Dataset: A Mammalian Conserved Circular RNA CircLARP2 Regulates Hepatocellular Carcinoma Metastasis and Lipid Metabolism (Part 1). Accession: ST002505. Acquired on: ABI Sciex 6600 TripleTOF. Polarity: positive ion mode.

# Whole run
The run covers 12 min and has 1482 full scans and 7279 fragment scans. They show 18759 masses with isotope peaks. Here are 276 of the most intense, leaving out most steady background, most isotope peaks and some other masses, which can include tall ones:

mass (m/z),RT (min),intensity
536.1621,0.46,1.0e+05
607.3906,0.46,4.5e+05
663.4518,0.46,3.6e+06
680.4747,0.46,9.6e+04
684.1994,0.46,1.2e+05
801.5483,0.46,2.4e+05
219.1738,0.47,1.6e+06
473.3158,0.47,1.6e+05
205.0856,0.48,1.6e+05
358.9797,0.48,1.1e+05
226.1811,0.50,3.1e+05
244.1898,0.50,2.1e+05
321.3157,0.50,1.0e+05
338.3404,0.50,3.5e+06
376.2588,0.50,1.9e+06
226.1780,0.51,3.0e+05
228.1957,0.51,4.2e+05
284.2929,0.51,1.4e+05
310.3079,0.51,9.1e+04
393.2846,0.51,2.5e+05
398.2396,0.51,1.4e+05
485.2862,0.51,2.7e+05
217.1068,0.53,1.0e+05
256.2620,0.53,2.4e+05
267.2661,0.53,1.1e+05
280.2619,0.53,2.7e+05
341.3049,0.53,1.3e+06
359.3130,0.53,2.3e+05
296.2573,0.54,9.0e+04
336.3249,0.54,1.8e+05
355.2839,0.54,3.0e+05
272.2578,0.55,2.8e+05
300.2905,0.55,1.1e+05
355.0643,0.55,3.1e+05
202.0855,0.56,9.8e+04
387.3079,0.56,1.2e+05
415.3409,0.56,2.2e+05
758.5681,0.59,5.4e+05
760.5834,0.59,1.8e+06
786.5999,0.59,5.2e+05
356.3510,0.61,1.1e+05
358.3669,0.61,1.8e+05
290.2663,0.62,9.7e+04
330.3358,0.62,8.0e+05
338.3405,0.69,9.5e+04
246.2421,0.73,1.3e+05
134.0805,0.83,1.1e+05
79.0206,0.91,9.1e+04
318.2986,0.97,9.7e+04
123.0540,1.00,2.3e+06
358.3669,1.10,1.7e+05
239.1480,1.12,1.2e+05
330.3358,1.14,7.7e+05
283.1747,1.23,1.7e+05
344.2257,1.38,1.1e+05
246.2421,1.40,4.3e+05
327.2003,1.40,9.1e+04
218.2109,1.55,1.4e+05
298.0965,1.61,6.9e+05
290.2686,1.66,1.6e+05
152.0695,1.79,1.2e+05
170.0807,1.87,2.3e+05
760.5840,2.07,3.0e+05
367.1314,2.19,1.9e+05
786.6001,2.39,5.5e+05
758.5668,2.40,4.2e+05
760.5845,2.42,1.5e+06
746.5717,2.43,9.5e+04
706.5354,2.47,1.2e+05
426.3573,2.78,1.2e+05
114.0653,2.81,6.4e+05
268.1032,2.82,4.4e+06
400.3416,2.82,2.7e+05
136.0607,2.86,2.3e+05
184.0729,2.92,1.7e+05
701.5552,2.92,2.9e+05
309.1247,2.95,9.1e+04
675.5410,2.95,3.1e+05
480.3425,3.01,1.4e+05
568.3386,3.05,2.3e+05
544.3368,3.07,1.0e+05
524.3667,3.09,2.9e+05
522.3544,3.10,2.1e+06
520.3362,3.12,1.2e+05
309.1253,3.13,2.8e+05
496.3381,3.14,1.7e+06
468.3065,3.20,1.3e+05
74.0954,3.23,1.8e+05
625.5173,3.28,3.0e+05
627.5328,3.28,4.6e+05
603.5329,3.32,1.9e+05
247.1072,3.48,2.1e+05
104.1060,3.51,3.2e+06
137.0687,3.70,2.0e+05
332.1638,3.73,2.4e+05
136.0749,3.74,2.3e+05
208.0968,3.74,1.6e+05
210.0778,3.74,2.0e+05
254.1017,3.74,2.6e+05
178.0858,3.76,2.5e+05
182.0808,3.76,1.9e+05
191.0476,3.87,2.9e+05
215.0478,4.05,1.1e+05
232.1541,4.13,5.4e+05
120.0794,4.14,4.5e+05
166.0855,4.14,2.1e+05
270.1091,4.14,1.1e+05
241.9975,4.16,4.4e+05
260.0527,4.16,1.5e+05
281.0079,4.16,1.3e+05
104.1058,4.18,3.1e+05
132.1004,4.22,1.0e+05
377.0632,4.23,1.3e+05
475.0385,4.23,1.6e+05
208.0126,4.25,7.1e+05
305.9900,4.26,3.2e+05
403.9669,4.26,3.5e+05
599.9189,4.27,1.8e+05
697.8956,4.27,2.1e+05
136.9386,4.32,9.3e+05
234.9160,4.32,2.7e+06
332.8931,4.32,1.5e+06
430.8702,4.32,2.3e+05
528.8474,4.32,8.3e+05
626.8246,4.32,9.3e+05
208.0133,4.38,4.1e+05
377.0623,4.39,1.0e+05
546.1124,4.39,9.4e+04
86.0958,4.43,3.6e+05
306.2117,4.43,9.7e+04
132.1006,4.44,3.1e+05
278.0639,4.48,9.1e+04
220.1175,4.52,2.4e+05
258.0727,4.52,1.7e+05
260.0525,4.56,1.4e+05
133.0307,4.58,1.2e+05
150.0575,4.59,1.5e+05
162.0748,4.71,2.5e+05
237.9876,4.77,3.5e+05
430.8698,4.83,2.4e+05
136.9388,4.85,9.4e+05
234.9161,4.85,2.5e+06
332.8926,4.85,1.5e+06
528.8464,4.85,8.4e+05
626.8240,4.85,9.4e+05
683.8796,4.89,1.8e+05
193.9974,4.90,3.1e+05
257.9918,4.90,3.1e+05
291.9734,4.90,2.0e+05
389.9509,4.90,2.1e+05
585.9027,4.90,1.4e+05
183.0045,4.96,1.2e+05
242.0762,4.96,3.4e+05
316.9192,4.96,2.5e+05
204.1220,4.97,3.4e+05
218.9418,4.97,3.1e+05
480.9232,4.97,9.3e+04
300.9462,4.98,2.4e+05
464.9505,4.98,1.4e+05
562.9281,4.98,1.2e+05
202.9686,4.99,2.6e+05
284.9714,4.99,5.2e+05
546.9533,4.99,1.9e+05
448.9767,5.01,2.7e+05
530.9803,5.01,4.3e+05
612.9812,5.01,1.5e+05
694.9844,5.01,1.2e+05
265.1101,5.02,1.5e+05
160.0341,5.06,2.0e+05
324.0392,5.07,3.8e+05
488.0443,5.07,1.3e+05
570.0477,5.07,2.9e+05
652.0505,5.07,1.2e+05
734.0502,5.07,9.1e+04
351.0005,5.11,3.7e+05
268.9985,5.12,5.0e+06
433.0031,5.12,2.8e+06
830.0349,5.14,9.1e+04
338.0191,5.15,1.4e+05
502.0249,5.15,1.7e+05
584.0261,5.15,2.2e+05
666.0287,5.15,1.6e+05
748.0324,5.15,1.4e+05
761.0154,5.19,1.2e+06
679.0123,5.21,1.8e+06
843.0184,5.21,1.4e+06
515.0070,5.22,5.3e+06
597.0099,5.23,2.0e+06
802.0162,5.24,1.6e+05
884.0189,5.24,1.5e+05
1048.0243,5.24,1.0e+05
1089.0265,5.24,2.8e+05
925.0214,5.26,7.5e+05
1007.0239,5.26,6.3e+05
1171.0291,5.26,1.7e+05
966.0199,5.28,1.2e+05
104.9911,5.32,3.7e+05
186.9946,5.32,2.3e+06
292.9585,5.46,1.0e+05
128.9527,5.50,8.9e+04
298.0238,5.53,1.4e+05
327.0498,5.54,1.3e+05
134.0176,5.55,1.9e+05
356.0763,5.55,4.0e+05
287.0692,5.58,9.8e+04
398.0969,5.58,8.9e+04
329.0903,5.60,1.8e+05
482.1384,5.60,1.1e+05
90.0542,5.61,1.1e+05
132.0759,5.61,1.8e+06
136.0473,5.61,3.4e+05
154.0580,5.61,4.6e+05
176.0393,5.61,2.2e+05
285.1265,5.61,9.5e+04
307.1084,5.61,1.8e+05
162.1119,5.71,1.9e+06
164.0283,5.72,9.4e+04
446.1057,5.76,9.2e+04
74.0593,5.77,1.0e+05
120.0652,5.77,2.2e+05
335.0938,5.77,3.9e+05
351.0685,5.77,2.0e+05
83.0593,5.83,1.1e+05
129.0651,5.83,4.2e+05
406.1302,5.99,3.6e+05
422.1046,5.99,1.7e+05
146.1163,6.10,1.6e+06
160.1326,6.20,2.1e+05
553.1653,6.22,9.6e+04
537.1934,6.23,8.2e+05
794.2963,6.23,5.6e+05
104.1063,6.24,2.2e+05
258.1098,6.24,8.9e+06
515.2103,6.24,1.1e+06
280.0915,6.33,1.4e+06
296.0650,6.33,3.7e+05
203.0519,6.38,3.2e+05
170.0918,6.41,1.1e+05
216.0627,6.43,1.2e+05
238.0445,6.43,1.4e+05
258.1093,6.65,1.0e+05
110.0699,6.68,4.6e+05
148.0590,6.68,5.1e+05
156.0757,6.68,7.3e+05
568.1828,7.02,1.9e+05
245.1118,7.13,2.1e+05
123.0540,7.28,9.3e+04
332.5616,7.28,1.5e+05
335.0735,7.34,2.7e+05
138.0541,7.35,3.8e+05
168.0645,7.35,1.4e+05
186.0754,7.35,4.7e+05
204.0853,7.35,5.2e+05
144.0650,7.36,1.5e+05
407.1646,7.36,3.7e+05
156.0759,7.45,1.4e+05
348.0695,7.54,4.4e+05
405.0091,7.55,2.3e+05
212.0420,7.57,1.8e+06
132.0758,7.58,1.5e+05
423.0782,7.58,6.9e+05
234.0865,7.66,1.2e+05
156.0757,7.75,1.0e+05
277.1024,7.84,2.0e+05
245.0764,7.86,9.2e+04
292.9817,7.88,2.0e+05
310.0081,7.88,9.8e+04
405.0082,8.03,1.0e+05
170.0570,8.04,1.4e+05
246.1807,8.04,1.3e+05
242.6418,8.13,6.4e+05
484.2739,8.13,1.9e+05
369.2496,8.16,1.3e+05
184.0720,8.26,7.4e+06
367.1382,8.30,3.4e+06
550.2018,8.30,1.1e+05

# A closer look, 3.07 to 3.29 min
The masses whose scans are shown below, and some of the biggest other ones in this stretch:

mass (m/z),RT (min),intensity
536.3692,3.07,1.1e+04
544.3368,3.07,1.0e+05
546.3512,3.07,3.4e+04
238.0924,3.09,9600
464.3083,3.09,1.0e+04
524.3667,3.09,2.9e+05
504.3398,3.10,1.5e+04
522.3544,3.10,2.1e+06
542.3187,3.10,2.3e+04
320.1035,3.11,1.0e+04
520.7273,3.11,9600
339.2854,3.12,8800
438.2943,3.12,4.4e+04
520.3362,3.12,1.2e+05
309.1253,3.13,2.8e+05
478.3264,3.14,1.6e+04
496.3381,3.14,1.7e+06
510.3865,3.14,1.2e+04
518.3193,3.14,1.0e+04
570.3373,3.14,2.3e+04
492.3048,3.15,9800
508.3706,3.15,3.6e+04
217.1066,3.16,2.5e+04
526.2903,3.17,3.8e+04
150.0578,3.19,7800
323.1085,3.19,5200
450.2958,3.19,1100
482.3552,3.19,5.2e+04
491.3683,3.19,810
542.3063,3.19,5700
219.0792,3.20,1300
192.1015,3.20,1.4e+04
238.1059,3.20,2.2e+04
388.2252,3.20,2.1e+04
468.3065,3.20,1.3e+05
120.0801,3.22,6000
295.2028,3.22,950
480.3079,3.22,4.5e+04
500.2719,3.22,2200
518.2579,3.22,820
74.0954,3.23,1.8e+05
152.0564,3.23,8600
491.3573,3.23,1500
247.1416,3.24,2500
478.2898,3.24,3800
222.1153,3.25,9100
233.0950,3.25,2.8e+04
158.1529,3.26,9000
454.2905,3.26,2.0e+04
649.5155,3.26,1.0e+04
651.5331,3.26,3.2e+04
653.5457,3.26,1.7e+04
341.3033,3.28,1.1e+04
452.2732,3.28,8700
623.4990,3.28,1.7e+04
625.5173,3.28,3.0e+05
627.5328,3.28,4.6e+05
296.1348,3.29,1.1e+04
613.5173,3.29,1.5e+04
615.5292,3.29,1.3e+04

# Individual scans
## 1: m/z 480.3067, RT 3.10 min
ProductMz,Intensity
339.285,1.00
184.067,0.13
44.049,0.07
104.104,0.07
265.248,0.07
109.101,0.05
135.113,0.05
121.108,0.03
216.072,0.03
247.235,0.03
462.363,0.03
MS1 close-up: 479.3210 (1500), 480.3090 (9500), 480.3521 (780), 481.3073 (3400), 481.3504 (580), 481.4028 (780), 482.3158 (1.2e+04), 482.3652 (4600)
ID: lysophosphatidylethanolamine; LPE 18:1; C23H46NO7P; [M+H]+.

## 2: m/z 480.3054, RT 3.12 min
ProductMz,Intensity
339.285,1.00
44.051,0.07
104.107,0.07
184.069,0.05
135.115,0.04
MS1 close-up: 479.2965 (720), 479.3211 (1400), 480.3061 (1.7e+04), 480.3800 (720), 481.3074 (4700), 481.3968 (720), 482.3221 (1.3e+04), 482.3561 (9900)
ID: Losses from the precursor: C2H8NO4P to 339.285. Ion formula C23H47NO7P+; adduct and structure open. A better scan would help confirm this.

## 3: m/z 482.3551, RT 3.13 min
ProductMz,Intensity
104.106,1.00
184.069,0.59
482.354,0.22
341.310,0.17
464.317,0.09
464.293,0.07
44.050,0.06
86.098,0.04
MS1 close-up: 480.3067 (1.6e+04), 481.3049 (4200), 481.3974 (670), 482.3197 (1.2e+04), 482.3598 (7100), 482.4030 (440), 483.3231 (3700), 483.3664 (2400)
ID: Likely the lipid LPC O-16:0 (C24H52NO6P, [M+H]+). A better scan would help confirm this. (p = 0.77) The spectrum may be mixed.

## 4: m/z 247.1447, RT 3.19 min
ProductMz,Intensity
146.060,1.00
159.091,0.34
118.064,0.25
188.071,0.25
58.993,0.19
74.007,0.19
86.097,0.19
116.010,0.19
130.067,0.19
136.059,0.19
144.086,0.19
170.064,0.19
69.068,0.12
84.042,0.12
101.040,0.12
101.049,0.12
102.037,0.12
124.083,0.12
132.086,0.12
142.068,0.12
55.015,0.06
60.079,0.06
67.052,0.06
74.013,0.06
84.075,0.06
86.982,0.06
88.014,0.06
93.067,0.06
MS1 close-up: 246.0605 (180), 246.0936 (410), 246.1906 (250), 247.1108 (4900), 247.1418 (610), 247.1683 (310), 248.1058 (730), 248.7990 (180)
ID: Ion formula probably C14H19N2O2+. A better scan would help confirm this. Some main peaks are unassigned, so the spectrum may be mixed. The spectrum may be mixed.

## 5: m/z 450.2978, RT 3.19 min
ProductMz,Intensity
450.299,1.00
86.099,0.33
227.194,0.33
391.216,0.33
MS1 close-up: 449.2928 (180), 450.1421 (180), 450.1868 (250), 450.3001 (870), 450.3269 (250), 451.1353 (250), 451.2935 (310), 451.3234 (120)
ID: Ion formula probably C22H45NO6P+. The spectrum may be mixed.

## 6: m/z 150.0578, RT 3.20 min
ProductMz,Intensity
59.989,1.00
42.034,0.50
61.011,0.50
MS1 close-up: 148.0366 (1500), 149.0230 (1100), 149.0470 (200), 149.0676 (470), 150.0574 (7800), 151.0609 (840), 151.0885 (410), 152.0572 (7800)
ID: Peaks explained: 59.989 CH2NS+, 42.034 C2H4N+. Ion formula probably C5H12NO2S+. (p = 0.84).
Chance of each structure for C5H11NO2S [M+H]+:
CN(CCS)CC(=O)O (in silico) 7%
Methionine, CSCCC(N)C(=O)O 5%
something else 88%

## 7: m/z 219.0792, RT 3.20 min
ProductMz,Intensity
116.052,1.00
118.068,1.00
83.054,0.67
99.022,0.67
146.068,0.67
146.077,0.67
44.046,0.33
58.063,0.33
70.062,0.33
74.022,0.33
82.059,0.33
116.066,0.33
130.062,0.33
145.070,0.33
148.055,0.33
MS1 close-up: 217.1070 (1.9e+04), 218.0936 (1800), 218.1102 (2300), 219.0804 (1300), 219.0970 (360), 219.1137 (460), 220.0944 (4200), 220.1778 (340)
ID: Ion formula probably C8H15N2O3S+. The call may need more than this one scan. (p = 0.70) The spectrum may be mixed.
Chance of each structure for C8H14N2O3S [M+H]+:
CC1(C)NC(C(=O)NCC(=O)O)CS1 (in silico) 7%
CCC1NC(C(=O)NCC(=O)O)CS1 (in silico) 4%
something else 89%

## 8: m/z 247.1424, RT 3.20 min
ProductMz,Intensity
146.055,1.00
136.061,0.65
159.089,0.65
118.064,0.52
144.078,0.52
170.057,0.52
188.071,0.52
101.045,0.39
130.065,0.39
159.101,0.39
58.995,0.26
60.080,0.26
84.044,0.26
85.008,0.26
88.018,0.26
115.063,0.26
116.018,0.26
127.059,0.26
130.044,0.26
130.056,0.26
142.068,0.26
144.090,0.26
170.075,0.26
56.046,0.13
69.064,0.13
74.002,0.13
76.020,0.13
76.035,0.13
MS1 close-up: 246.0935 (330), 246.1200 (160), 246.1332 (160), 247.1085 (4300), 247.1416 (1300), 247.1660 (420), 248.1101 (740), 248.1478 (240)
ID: Losses from the precursor: C3H9N to 188.071. Ion formula probably C14H19N2O2+. Some main peaks are unassigned, so the spectrum may be mixed. The spectrum may be mixed.

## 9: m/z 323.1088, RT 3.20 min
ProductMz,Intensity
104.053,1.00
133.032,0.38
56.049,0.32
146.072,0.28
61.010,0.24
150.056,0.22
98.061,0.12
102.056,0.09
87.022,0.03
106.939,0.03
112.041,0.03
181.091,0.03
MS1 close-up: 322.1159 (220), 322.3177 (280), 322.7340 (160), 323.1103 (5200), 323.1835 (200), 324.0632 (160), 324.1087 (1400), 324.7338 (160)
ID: Peaks explained: 133.032 C5H9O2S+, 104.053 C4H10NS+. Likely CSCCC(NC(=O)C(CCSC)NC(C)=O)C(=O)O or a close isomer (C12H22N2O4S2, [M+H]+). (p = 0.75) Likely class: Carboxylic acids and derivatives.

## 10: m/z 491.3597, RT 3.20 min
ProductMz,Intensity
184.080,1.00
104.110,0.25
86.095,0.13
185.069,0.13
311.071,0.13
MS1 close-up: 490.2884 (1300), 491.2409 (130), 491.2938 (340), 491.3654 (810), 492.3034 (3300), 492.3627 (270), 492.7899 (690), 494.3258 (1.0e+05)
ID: Ion formula probably C25H52N2O5P+. Another ion of the same compound would help confirm this. Some main peaks are unassigned, so the spectrum may be mixed.

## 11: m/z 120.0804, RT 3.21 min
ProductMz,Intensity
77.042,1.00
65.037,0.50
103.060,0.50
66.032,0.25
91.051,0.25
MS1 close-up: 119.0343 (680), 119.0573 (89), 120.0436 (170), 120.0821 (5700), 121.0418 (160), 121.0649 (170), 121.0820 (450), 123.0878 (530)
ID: Ion formula probably C8H10N+. Possibly formed in the source. Some main peaks are unassigned, so the spectrum may be mixed.

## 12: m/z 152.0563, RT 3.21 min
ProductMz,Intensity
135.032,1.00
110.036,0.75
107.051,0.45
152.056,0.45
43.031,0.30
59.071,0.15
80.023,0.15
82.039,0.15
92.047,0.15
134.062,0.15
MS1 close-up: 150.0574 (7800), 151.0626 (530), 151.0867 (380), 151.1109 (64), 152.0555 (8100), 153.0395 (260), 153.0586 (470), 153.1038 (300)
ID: Ion formula C5H6N5O+; adduct and structure open. A better scan would help confirm this.

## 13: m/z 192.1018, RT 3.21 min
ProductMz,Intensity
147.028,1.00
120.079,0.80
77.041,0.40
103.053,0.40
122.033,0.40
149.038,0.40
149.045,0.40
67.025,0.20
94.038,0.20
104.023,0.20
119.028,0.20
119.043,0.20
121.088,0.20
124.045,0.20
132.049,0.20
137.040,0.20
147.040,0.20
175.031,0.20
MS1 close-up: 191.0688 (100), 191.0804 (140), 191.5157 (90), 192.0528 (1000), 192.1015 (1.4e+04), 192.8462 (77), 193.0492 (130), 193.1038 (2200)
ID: Ion formula probably C11H14NO2+. A better scan would help confirm this. Some main peaks are unassigned, so the spectrum may be mixed.

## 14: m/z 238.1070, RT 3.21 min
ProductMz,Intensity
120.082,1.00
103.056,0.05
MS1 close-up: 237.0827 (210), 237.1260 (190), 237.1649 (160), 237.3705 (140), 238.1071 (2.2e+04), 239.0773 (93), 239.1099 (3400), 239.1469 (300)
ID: Best structure, with high confidence: N-lactoyl-phenylalanine, CC(O)C(=O)NC(Cc1ccccc1)C(=O)O (C12H15NO4, [M+H]+). (p = 0.92).
Chance of each structure for C12H15NO4 [M+H]+:
N-lactoyl-phenylalanine, CC(O)C(=O)NC(Cc1ccccc1)C(=O)O 92%
something else 8%

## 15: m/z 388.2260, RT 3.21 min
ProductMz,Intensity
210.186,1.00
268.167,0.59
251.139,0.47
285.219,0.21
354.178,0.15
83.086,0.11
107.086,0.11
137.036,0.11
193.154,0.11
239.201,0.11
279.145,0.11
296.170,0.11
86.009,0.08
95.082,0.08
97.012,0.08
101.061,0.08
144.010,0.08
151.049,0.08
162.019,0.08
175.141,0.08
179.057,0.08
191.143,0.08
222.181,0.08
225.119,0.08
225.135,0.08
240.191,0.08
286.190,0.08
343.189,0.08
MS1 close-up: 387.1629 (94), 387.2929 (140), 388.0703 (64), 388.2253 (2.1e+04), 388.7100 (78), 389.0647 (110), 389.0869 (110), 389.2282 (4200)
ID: Fragments with one fitting formula: 107.086 C8H11+, 83.086 C6H11+. Candidate ion formulas, none certain: C18H34N3O4S+, score 0.11. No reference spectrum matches.

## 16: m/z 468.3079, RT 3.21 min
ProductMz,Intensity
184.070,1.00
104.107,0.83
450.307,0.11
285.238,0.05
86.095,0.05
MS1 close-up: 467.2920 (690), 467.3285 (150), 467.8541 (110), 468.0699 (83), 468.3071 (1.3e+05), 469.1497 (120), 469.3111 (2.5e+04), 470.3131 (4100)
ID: [M]+ of LPC 14:0, C22H47NO7P; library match, given at the level the spectrum supports.

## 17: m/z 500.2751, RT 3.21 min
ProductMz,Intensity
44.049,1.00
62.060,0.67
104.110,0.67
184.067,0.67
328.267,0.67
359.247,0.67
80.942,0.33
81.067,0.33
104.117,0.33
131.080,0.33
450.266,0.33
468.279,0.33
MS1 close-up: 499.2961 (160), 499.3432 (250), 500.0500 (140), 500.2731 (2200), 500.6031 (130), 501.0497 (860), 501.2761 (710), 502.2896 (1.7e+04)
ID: Ion formula probably C23H44NNaO7P+. Another ion of the same compound would help confirm this.

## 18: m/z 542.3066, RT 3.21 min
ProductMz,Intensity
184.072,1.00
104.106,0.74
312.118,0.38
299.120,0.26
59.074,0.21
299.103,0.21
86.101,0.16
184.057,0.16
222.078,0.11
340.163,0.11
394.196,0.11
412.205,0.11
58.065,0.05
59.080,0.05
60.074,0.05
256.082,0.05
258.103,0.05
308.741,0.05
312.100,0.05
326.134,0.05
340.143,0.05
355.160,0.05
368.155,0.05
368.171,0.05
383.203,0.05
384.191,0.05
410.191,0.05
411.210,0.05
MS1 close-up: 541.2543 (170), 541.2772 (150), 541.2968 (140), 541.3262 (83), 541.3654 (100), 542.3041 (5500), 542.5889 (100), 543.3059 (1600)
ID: Fragments with one fitting formula: 104.106 C5H14NO+, 58.065 C3H8N+. Possible markers: 104.106 (choline). No formula scored well. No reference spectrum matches.

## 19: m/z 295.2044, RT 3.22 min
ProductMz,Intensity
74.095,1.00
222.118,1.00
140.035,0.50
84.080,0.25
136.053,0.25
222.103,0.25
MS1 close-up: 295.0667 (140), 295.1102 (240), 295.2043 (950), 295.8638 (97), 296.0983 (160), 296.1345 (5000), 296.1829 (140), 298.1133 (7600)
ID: Fragments with one fitting formula: 84.080 C5H10N+, 74.095 C4H12N+. Possible markers: 84.080 (lysine or pipecolate immonium). No formula scored well. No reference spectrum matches.

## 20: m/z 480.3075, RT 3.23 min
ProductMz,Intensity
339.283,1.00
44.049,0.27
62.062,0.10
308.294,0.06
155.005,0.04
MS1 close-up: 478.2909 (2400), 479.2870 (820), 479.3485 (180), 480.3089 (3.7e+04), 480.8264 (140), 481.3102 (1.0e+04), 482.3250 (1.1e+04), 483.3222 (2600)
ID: Likely formula C23H46NO7P ([M+H]+, ion C23H47NO7P+). (p = 0.96)

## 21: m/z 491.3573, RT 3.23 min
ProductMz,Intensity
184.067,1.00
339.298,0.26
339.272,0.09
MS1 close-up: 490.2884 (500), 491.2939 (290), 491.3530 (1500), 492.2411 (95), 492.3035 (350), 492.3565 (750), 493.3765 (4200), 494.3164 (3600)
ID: Ion formula probably C25H52N2O5P+. Another ion of the same compound would help confirm this.

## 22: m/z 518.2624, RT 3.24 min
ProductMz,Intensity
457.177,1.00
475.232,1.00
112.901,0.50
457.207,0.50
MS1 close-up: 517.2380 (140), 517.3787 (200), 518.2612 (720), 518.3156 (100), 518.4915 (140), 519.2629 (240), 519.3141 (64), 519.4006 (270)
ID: Ion formula C23H46KNO7P+; adduct and structure open. Another ion of the same compound would help confirm this. Some main peaks are unassigned, so the spectrum may be mixed.

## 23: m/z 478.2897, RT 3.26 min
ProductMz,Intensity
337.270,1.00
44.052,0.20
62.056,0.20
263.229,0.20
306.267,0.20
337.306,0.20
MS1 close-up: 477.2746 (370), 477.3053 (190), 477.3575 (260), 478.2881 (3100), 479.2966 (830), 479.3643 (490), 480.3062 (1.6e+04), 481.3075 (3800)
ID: lysophosphatidylethanolamine; LPE 18:2; C23H44NO7P; [M+H]+. The chain is known only by its carbons and double bonds.

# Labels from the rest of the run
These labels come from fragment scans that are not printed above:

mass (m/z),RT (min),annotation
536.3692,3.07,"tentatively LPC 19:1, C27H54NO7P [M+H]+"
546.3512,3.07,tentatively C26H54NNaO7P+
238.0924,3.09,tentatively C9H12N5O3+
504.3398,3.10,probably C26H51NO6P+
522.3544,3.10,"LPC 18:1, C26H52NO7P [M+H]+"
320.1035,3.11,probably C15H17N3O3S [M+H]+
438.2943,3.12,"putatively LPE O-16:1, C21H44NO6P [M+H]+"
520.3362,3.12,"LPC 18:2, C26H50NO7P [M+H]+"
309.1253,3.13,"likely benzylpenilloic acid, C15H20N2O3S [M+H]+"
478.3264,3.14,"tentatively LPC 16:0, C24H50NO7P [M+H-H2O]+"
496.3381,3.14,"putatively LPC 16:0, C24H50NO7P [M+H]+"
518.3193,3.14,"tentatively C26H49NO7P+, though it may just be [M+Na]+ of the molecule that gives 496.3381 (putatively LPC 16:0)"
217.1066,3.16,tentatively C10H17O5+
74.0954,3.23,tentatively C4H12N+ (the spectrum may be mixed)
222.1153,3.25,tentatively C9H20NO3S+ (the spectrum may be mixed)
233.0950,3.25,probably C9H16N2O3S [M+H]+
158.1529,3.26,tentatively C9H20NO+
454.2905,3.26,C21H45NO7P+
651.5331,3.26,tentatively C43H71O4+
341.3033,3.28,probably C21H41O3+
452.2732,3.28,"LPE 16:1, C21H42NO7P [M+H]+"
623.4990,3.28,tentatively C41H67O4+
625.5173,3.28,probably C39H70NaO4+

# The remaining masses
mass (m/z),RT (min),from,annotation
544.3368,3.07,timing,probably [M+Na]+ of the molecule that gives 522.3544 (LPC 18:1)
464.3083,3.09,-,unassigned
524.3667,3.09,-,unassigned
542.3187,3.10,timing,probably [M+Na]+ of the molecule that gives 520.3362 (LPC 18:2)
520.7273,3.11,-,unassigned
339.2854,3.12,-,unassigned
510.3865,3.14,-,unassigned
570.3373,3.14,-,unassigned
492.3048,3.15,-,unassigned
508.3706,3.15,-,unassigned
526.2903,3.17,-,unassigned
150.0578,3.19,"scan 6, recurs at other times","tentatively C5H12NO2S+ (perhaps background, or a peak's tail)"
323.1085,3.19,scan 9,"likely CSCCC(NC(=O)C(CCSC)NC(C)=O)C(=O)O or an isomer, C12H22N2O4S2 [M+H]+"
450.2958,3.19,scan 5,tentatively C22H45NO6P+ (the spectrum may be mixed)
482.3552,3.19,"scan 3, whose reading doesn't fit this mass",unassigned
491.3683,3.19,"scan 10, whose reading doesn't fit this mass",unassigned
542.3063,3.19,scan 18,unassigned
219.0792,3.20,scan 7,tentatively C8H15N2O3S+ (the spectrum may be mixed)
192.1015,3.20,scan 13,tentatively C11H14NO2+ (the spectrum may be mixed)
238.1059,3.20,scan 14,"N-lactoyl-phenylalanine, C12H15NO4 [M+H]+"
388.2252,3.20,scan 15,unassigned
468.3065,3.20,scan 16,"putatively LPC 14:0, C22H47NO7P [M]+"
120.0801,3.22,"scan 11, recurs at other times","tentatively C8H10N+ (the spectrum may be mixed) (perhaps background, or a peak's tail)"
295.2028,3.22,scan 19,unassigned
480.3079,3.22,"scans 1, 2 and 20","LPE 18:1, C23H46NO7P [M+H]+"
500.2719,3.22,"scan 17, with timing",probably [M+Na]+ of the molecule that gives 478.2898 (LPE 18:2)
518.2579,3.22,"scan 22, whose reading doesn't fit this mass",unassigned
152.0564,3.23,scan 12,probably C5H6N5O+
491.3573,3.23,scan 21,tentatively C25H52N2O5P+
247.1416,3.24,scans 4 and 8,tentatively C14H19N2O2+ (the spectrum may be mixed)
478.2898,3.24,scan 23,"LPE 18:2, C23H44NO7P [M+H]+"
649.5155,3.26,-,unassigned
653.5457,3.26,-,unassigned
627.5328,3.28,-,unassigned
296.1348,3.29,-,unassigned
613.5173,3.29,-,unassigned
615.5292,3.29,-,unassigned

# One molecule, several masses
- At 3.10 min, 2 masses probably come from one molecule, LPC 18:1 (C26H52NO7P): 522.3544 [M+H]+ and 544.3368 [M+Na]+.
- At 3.12 min, 2 masses probably come from one molecule, LPC 18:2 (C26H50NO7P): 520.3362 [M+H]+ and 542.3187 [M+Na]+.
- At 3.24 min, 2 masses probably come from one molecule, LPE 18:2 (C23H44NO7P): 478.2898 [M+H]+ and 500.2719 [M+Na]+.